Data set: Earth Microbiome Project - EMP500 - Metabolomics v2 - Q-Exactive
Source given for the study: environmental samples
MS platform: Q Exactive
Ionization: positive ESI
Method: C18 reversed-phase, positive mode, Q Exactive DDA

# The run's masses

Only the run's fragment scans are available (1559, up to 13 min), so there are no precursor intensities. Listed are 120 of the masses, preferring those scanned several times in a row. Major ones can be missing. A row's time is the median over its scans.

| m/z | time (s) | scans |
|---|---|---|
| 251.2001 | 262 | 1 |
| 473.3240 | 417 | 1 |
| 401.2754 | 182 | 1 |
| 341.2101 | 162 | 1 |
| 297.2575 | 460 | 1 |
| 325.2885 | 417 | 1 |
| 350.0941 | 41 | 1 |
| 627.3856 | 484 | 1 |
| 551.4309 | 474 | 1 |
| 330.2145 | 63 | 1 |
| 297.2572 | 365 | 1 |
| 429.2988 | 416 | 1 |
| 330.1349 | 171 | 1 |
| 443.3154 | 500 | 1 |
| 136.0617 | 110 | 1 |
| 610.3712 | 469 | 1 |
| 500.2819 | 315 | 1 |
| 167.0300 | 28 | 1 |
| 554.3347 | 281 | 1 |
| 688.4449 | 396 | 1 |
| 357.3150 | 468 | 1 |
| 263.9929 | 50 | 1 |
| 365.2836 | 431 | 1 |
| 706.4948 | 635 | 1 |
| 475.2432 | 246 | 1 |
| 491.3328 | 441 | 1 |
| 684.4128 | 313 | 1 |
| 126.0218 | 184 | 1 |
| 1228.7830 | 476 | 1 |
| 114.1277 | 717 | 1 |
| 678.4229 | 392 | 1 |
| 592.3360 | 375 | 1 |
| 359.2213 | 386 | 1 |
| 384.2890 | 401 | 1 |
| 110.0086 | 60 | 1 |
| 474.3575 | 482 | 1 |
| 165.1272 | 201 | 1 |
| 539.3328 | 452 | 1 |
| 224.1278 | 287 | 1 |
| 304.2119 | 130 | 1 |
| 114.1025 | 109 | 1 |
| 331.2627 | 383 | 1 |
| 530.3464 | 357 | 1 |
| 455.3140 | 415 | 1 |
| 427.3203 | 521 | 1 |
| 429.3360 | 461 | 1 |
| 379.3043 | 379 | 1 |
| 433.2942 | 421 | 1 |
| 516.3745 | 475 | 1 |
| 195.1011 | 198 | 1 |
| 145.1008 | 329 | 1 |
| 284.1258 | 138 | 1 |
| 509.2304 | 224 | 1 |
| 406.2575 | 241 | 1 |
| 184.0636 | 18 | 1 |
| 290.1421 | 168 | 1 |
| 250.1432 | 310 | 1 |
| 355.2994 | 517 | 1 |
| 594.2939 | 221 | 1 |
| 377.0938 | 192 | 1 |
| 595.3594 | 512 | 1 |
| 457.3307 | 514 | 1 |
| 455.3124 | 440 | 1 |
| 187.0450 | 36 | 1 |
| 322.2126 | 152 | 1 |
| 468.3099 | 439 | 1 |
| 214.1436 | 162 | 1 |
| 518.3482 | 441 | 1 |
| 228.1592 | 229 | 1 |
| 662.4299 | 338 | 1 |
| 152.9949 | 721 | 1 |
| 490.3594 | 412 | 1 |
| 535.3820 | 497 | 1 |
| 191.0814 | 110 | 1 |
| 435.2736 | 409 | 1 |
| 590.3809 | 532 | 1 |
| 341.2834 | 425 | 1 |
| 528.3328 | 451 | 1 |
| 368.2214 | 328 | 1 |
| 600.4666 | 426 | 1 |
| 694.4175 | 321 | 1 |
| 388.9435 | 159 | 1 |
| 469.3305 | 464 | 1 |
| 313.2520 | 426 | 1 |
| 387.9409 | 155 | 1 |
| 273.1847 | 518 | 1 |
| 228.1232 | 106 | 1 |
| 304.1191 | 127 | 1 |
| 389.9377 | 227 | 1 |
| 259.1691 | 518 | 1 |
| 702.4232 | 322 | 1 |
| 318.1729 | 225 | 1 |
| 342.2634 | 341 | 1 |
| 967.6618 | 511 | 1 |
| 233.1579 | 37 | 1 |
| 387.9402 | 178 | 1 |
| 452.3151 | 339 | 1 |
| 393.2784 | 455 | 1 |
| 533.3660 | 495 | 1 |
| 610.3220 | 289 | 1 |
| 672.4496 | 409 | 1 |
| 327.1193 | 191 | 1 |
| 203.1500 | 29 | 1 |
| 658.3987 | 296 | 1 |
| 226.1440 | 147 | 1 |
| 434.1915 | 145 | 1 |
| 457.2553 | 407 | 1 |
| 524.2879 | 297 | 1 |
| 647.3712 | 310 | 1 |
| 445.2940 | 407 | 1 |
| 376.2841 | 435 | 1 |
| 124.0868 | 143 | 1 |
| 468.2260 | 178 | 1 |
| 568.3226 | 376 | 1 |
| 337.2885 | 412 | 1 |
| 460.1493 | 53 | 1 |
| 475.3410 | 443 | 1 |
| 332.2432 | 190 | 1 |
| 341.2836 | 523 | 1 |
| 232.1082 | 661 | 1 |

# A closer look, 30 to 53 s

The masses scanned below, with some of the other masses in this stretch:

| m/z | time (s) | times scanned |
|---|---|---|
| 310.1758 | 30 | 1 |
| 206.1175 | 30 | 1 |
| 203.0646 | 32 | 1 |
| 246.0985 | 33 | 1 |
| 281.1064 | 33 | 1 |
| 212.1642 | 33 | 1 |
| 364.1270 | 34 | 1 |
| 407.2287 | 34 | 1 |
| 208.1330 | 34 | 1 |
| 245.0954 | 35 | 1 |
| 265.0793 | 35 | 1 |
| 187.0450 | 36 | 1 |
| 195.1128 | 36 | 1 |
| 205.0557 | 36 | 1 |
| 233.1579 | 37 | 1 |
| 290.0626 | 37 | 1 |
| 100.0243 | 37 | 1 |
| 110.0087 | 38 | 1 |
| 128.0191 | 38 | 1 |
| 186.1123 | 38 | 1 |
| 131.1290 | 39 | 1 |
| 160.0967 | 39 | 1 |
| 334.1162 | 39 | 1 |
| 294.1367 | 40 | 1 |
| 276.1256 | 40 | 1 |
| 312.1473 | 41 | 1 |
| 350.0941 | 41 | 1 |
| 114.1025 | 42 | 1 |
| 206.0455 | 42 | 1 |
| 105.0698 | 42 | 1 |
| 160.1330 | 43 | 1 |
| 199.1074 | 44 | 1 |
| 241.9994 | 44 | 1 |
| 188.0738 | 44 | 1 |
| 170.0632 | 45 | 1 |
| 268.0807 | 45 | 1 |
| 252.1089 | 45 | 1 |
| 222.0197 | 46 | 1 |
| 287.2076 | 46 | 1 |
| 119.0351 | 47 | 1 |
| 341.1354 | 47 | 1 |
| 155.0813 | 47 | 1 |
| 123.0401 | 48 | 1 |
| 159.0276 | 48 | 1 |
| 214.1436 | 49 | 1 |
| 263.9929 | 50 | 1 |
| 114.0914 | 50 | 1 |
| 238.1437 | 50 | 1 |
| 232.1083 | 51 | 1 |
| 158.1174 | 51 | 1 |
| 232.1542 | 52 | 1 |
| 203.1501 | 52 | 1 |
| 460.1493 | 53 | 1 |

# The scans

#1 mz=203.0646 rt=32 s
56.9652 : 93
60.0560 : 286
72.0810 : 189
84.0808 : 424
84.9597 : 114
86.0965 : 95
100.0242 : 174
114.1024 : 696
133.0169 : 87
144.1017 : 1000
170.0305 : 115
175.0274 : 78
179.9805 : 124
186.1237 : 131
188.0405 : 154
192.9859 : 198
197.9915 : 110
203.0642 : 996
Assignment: By mass alone: 72.0810 C4H10N+.

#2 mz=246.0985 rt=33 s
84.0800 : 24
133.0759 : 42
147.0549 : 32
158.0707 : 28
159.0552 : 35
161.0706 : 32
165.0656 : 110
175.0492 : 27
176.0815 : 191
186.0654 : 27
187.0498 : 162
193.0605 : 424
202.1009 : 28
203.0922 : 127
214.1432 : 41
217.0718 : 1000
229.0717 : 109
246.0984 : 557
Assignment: Tentatively N=C1NC(=O)C(=C2CCNC(=O)c3[nH]ccc32)N1 or a related isomer (C11H11N5O2, [M+H]+). (p = 0.51).
Assigned peaks:
133.0759 C8H9N2+ (C3H3N3O2 lost)
165.0656 C8H9N2O2+ (C3H3N3 lost)
176.0815 C9H10N3O+ (C2H2N2O lost)
187.0498 C10H7N2O2+ (CH5N3 lost)
203.0922 C10H11N4O+ (HNCO lost)
217.0718 C10H9N4O2+ (CH3N lost)
229.0717 C11H9N4O2+ (NH3 lost)
246.0984 C11H12N5O2+ (precursor)
Candidates for C11H11N5O2 [M+H]+, with the chance of each:
49% N=C1NC(=O)C(=C2CCNC(=O)c3[nH]ccc32)N1
6% NC1=NC(=C2CNC(=O)c3[nH]ccc3C2)C(=O)N1
45% something else

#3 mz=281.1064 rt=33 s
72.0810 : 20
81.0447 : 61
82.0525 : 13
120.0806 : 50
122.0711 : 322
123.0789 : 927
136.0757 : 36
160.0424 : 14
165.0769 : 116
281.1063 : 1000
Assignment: [M+H]+ of C12H16N4O2S; best candidate, uncertain: Cc1ncc(Cn2c(C)c(CCO)sc2=O)c(N)n1. (p = 0.66).
Assigned peaks:
81.0447 C4H5N2+
120.0806 C8H10N+ (C4H7N3O2S lost)
122.0711 C6H8N3+ (C6H9NO2S lost)
123.0789 C6H9N3+•
165.0769 C7H9N4O+ (C5H8OS lost)
281.1063 C12H17N4O2S+ (precursor)
Candidates for C12H16N4O2S [M+H]+, with the chance of each:
66% Cc1ncc(Cn2c(C)c(CCO)sc2=O)c(N)n1
34% something else

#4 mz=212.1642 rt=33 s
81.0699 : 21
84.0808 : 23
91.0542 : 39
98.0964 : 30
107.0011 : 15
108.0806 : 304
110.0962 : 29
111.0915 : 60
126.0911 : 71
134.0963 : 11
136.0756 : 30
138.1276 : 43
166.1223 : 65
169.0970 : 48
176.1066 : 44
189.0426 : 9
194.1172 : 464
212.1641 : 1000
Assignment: Tentative composition C12H22NO2+.

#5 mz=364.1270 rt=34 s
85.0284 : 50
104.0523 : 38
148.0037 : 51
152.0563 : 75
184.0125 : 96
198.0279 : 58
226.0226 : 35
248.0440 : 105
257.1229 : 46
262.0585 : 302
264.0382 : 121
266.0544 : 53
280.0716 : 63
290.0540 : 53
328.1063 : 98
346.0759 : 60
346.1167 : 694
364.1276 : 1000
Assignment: Precursor loses H2O to 346.1167, 2 H2O to 328.1063. By mass alone: 85.0284 C4H5O2+.

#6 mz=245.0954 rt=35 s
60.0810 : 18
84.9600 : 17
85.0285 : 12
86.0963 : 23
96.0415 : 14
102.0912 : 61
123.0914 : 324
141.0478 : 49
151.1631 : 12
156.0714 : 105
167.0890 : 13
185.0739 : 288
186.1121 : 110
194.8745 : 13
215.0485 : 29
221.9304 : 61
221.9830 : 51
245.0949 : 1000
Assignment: Tentative composition C10H17N2O3S+. (p = 0.61).
Assigned peaks:
60.0810 C3H10N+ (C7H7NO3S lost)
86.0963 C5H12N+ (C5H5NO3S lost)
102.0912 C5H12NO+ (C5H5NO2S lost)
123.0914 C7H11N2+ (C3H6O3S lost)
141.0478 C6H9N2S+ (C4H8O3 lost)
185.0739 C8H13N2OS+ (C2H4O2 lost)
186.1121 C9H16NO3+ (CHNS lost)
215.0485 C8H11N2O3S+ (C2H6 lost)
245.0949 C10H17N2O3S+ (precursor)

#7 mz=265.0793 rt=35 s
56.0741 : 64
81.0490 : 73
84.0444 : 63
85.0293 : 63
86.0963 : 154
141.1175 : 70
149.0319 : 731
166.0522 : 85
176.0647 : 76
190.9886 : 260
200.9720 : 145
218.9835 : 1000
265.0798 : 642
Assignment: Composition C10H14N2NaO5+; not identified further. This scan alone may not settle the call.

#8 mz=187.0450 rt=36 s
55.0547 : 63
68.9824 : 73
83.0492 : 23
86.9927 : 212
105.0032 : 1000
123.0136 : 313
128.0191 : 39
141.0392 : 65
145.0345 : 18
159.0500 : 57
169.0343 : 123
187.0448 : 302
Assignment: Precursor loses H2O to 169.0343.

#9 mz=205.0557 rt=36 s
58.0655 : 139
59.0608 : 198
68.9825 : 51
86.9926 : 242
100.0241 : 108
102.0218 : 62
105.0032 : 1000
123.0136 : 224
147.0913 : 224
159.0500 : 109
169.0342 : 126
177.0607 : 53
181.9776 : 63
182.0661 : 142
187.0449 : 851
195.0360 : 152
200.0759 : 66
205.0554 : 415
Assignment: Precursor loses H2O to 187.0449, 2 H2O to 169.0342, CH2O2 to 159.0500.

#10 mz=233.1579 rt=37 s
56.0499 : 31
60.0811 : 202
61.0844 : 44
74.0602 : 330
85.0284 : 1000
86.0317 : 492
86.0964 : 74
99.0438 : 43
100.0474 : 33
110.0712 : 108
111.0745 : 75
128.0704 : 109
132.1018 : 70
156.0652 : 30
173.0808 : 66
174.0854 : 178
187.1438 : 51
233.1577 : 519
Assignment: Composition C11H22NO4+; not identified further. (p = 0.98) Class: Fatty Acyls. The selected precursor is its M+1 isotope peak.

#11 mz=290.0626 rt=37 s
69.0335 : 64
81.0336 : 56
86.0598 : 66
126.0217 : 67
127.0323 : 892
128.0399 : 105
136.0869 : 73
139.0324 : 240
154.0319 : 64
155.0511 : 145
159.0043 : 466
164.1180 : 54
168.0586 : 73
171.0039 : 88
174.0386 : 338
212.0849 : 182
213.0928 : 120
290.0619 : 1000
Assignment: By mass alone: 86.0598 C4H8NO+, 81.0336 C5H5O+, 69.0335 C4H5O+.

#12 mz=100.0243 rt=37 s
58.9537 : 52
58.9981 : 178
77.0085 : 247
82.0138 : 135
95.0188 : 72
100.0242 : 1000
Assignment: Probably not a sample metabolite as such: magnesium adduct ion, MgC2H6NO2+. (p = 0.88)

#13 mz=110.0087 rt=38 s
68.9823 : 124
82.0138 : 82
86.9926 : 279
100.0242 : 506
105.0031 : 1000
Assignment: Probably not a sample metabolite as such: magnesium adduct ion, MgC3H4NO2+. (p = 0.96)

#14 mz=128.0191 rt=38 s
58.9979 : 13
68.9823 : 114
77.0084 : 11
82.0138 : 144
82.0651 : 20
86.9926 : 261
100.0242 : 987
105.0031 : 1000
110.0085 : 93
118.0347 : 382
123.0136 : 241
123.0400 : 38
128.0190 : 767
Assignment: Probably not a sample metabolite as such: magnesium adduct ion, MgC3H6NO3+. (p = 0.73)

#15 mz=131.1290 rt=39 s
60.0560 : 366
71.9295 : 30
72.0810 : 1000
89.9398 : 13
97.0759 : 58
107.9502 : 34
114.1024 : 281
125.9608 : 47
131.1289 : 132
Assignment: C5H14N4, seen as [M+H]+; assigned to Agmatine, N=C(N)NCCCCN. (p = 0.95).
Assigned peaks:
72.0810 C4H10N+ (*CCCCN)
114.1024 C5H12N3+ (NH3 lost)
131.1289 C5H15N4+ (precursor)
Candidates for C5H14N4 [M+H]+, with the chance of each:
95% Agmatine, N=C(N)NCCCCN
5% something else

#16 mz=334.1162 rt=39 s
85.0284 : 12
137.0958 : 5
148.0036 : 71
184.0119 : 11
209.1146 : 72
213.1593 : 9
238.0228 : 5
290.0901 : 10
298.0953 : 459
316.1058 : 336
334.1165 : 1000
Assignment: Precursor loses H2O to 316.1058, 2 H2O to 298.0953. Formula candidates: C12H21N3O6P+, score 0.14; C13H21ClN3O5+, score 0.11.

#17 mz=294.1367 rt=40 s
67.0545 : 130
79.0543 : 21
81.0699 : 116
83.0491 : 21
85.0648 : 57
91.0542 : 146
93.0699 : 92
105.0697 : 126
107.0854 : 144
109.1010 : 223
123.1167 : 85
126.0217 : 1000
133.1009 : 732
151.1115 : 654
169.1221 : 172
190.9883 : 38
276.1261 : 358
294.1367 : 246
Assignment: Tentatively the lipid FA 10:1;O amide of taurine (C12H23NO5S, [M+H]+). (p = 0.54).
Assigned peaks:
67.0545 C5H7+
81.0699 C6H9+
85.0648 C5H9O+
91.0542 C7H7+
93.0699 C7H9+
105.0697 C8H9+
107.0854 C8H11+
109.1010 C8H13+ (C4H11NO5S lost)
126.0217 C2H8NO3S+ (C10H16O2 lost)
151.1115 C10H15O+
169.1221 C10H17O2+ (C2H7NO3S lost)
276.1261 C12H22NO4S+ (H2O lost)
294.1367 C12H24NO5S+ (precursor)

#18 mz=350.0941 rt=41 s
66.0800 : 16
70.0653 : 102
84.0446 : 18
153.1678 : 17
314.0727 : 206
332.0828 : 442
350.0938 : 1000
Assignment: Precursor loses H2O to 332.0828, 2 H2O to 314.0727. By mass alone: 70.0653 C4H8N+. Possible markers: 70.0653 (proline immonium). Formula candidates: C21H17ClNO2+, score 0.30.

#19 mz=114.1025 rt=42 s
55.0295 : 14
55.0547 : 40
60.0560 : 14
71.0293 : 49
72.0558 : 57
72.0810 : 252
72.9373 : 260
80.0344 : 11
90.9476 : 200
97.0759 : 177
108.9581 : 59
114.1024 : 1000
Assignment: Elutes with scan 15, and together they fit one molecule, C5H14N4, as [M+H]+ there and [M+H-NH3]+ here. That would make the ion C5H12N3+.

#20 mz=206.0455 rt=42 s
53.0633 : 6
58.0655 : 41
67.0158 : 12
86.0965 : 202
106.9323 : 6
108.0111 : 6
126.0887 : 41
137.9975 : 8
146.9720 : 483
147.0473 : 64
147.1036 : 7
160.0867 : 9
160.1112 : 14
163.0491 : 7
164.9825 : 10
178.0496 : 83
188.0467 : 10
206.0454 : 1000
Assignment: [M+Na]+ of C5H13NO4S; best candidate, uncertain: choline sulfate, C[N+](C)(C)CCOS(=O)(=O)[O-]. (p = 0.66). Class: Organic sulfuric acids and derivatives.
Assigned peaks:
58.0655 C3H8N+ (C2H5NaO4S lost)
86.0965 C5H12N+ (HNaO4S lost)
126.0887 C5H13NNaO+ (SO3 lost)
146.9720 C2H4NaO4S+ (C3H9N lost)
206.0454 C5H13NNaO4S+ (precursor)
Candidates for C5H13NO4S [M+Na]+, with the chance of each:
66% choline sulfate, C[N+](C)(C)CCOS(=O)(=O)[O-]
34% something else

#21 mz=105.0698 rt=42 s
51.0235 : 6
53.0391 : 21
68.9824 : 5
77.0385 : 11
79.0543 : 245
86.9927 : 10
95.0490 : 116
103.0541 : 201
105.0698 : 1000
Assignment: Composition C8H9+; not identified further.

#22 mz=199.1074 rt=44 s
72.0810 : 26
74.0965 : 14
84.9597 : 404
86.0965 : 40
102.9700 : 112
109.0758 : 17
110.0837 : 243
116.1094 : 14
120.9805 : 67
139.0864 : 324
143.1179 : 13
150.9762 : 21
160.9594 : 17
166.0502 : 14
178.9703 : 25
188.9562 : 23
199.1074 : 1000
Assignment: Tentative composition C9H15N2O3+.

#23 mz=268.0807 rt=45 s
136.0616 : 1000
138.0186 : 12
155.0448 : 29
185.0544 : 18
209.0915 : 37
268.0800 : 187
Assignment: Ion C11H11N5NaO2+, likely [M+Na]+ of C11H11N5O2; structure open. This ion alone may not settle the call. (p = 0.75).
Assigned peaks:
136.0616 C5H6N5+ (C6H5NaO2 lost)
268.0800 C11H11N5NaO2+ (precursor)

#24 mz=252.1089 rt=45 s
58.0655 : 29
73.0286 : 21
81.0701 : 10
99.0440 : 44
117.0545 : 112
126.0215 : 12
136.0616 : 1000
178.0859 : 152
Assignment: [M+H]+ of C10H13N5O3; best candidate, uncertain: Deoxyadenosine, Nc1ncnc2c1ncn2C1CC(O)C(CO)O1. (p = 0.55).
Assigned peaks:
99.0440 C5H7O2+ (C5H7N5O lost)
117.0545 C5H9O3+ (C5H5N5 lost)
136.0616 C5H6N5+ (C5H8O3 lost)
Candidates for C10H13N5O3 [M+H]+, with the chance of each:
55% Deoxyadenosine, Nc1ncnc2c1ncn2C1CC(O)C(CO)O1
5% 5'-deoxyadenosine, CC1OC(n2cnc3c(N)ncnc32)C(O)C1O
40% something else

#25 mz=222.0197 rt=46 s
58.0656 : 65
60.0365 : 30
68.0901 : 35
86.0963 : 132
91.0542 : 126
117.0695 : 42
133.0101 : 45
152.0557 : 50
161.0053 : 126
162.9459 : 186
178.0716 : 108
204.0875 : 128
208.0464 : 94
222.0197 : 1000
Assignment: Appears at about the same time as scan 20, and the two masses fit one molecule, C5H13NO4S, as [M+Na]+ there and [M+K]+ here. So this ion is probably C5H13KNO4S+.

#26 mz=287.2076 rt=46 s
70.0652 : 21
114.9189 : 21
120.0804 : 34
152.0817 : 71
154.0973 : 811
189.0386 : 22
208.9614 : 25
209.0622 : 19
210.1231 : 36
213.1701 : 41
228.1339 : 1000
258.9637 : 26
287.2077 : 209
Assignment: Precursor loses C3H9N to 228.1339. Formula candidates: C13H27N4O3+, score 0.76. Top candidate: [M+H]+ of C13H26N4O3. If C13H27N4O3+: assigned product ions: 228.1339 C10H18N3O3+, 213.1701 C10H21N4O+, 154.0973 C7H12N3O+, 152.0817 C7H10N3O+.

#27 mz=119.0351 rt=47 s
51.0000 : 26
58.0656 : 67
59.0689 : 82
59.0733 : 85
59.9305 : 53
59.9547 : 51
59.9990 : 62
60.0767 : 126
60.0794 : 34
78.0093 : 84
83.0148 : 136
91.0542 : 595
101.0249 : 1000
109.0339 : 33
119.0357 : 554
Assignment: Tentative composition C5H3N4+. This ion alone may not settle the call.

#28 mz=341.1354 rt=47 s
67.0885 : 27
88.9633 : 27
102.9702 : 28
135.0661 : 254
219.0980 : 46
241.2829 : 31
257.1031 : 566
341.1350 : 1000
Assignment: Ion C16H17N6O3+, likely [M+H]+ of C16H16N6O3; structure open. (p = 0.74).
Assigned peaks:
135.0661 C6H7N4+
219.0980 C9H11N6O+ (C7H6O2 lost)
257.1031 C13H13N4O2+ (C3H4N2O lost)
341.1350 C16H17N6O3+ (precursor)
Candidates for C16H16N6O3 [M+H]+, with the chance of each:
25% clathridimine, CN1C(=N)NC(=Nc2nc(Cc3ccc4c(c3)OCO4)cn2C)C1=O
5% Cc1noc(CNc2ncc(Cc3ccc4c(c3)OCO4)c(N)n2)n1 (in silico)
70% something else

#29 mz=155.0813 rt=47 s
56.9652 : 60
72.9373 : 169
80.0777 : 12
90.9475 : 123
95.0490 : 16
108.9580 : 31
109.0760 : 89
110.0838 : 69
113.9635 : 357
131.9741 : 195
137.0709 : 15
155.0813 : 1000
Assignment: Reads as inorganic or metal-containing ion. (p = 0.80)

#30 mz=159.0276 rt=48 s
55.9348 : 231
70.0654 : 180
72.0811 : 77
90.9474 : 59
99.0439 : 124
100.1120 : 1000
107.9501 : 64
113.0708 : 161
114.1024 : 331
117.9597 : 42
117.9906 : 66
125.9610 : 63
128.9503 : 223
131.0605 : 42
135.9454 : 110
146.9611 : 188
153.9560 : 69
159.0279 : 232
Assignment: Tentative composition C5H4N4NaO+. This ion alone may not settle the call. Some main peaks are unassigned, so the spectrum may be mixed.

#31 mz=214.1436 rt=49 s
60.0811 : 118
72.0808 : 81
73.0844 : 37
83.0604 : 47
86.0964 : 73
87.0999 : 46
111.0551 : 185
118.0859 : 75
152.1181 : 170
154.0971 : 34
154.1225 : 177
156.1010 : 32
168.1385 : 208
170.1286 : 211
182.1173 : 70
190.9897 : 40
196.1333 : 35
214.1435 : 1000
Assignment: Composition C11H20NO3+; not identified further. (p = 0.92).
Assigned peaks:
60.0811 C3H10N+ (C8H10O3 lost)
72.0808 C4H10N+ (C7H10O3 lost)
86.0964 C5H12N+ (C6H8O3 lost)
118.0859 C5H12NO2+ (C6H8O lost)
154.1225 C9H16NO+ (C2H4O2 lost)
156.1010 C8H14NO2+ (C3H6O lost)
168.1385 C10H18NO+ (CH2O2 lost)
182.1173 C10H16NO2+ (CH4O lost)
196.1333 C11H18NO2+ (H2O lost)
214.1435 C11H20NO3+ (precursor)

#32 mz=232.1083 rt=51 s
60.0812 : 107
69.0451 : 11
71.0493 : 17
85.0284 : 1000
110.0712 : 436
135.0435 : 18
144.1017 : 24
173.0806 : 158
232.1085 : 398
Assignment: Tentatively 4-Formylaminoantipyrine, Cc1c(NC=O)c(=O)n(-c2ccccc2)n1C or a related isomer (C12H13N3O2, [M+H]+). This scan alone may not settle the call. (p = 0.55).
Assigned peaks:
85.0284 C4H5O2+ (C8H9N3 lost)
110.0712 C5H8N3+ (C7H6O2 lost)
232.1085 C12H14N3O2+ (precursor)
Candidates for C12H13N3O2 [M+H]+, with the chance of each:
48% 4-Formylaminoantipyrine, Cc1c(NC=O)c(=O)n(-c2ccccc2)n1C
52% something else

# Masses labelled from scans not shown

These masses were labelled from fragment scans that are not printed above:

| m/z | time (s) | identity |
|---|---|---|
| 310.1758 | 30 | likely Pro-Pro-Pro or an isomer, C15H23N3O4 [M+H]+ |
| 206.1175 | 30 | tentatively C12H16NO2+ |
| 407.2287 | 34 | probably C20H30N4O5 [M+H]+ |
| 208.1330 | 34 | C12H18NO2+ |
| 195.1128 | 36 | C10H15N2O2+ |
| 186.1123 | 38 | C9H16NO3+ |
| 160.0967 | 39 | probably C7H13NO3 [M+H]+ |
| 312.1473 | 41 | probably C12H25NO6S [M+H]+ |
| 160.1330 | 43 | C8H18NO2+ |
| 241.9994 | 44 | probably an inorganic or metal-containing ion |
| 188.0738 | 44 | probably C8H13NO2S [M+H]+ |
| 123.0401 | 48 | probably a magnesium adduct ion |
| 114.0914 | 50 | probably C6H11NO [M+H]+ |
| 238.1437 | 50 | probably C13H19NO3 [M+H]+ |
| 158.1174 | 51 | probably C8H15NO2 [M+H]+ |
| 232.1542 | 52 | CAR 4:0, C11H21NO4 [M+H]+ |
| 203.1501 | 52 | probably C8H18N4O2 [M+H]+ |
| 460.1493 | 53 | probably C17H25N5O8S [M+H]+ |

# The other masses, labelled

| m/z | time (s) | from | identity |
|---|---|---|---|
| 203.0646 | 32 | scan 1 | no label |
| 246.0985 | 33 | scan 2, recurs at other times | tentatively N=C1NC(=O)C(=C2CCNC(=O)c3[nH]ccc32)N1 or an isomer, C11H11N5O2 [M+H]+ (perhaps background, or a peak's tail) |
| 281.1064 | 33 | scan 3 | tentatively Cc1ncc(Cn2c(C)c(CCO)sc2=O)c(N)n1, C12H16N4O2S [M+H]+ |
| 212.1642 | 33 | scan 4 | tentatively C12H22NO2+ |
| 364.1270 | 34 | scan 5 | no label |
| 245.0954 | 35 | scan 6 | tentatively C10H17N2O3S+ |
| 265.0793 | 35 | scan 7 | probably C10H14N2NaO5+ |
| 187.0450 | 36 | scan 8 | no label |
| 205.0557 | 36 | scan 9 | no label |
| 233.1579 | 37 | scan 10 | perhaps an isotope peak of C11H22NO4+ |
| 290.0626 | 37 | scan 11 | no label |
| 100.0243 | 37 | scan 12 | probably a magnesium adduct ion |
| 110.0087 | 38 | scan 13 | probably a magnesium adduct ion |
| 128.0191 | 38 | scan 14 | probably a magnesium adduct ion |
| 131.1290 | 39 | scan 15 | Agmatine, C5H14N4 [M+H]+ |
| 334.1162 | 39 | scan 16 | no label |
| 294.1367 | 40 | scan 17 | tentatively FA 10:1;O amide of taurine, C12H23NO5S [M+H]+ |
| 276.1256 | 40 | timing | probably [M+H-H2O]+ of the molecule that gives 294.1367 (tentatively FA 10:1;O amide of taurine) |
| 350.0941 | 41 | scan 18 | no label |
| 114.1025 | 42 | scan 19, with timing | probably [M+H-NH3]+ of the molecule that gives 131.1290 (Agmatine) |
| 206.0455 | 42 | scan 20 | tentatively choline sulfate, C5H13NO4S [M+Na]+ |
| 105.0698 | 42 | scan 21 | probably C8H9+ |
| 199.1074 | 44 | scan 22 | tentatively C9H15N2O3+ |
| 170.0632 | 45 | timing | probably [M+H-H2O]+ of the molecule that gives 188.0738 (C8H13NO2S) |
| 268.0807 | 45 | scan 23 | probably C11H11N5O2 [M+Na]+ |
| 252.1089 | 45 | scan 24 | tentatively Deoxyadenosine, C10H13N5O3 [M+H]+ |
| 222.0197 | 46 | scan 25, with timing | probably [M+K]+ of the molecule that gives 206.0455 (tentatively choline sulfate) |
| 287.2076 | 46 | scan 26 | no label |
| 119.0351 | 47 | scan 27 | tentatively C5H3N4+ |
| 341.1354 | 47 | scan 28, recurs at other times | probably C16H16N6O3 [M+H]+ (perhaps background, or a peak's tail) |
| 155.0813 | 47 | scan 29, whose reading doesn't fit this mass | no label |
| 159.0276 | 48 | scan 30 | tentatively C5H4N4NaO+ (the spectrum may be mixed) |
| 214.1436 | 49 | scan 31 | C11H20NO3+ |
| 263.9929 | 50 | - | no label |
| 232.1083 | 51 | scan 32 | tentatively 4-Formylaminoantipyrine or an isomer, C12H13N3O2 [M+H]+ |

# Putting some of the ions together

- At 39 s, 2 masses probably come from one molecule, Agmatine (C5H14N4): 131.1290 [M+H]+ and 114.1025 [M+H-NH3]+.
- At 40 s, 2 masses probably come from one molecule, tentatively FA 10:1;O amide of taurine (C12H23NO5S): 294.1367 [M+H]+ and 276.1256 [M+H-H2O]+.
- At 42 s, 2 masses probably come from one molecule, tentatively choline sulfate (C5H13NO4S): 206.0455 [M+Na]+ and 222.0197 [M+K]+.
- At 44 s, 2 masses probably come from one molecule, C8H13NO2S: 188.0738 [M+H]+ and 170.0632 [M+H-H2O]+.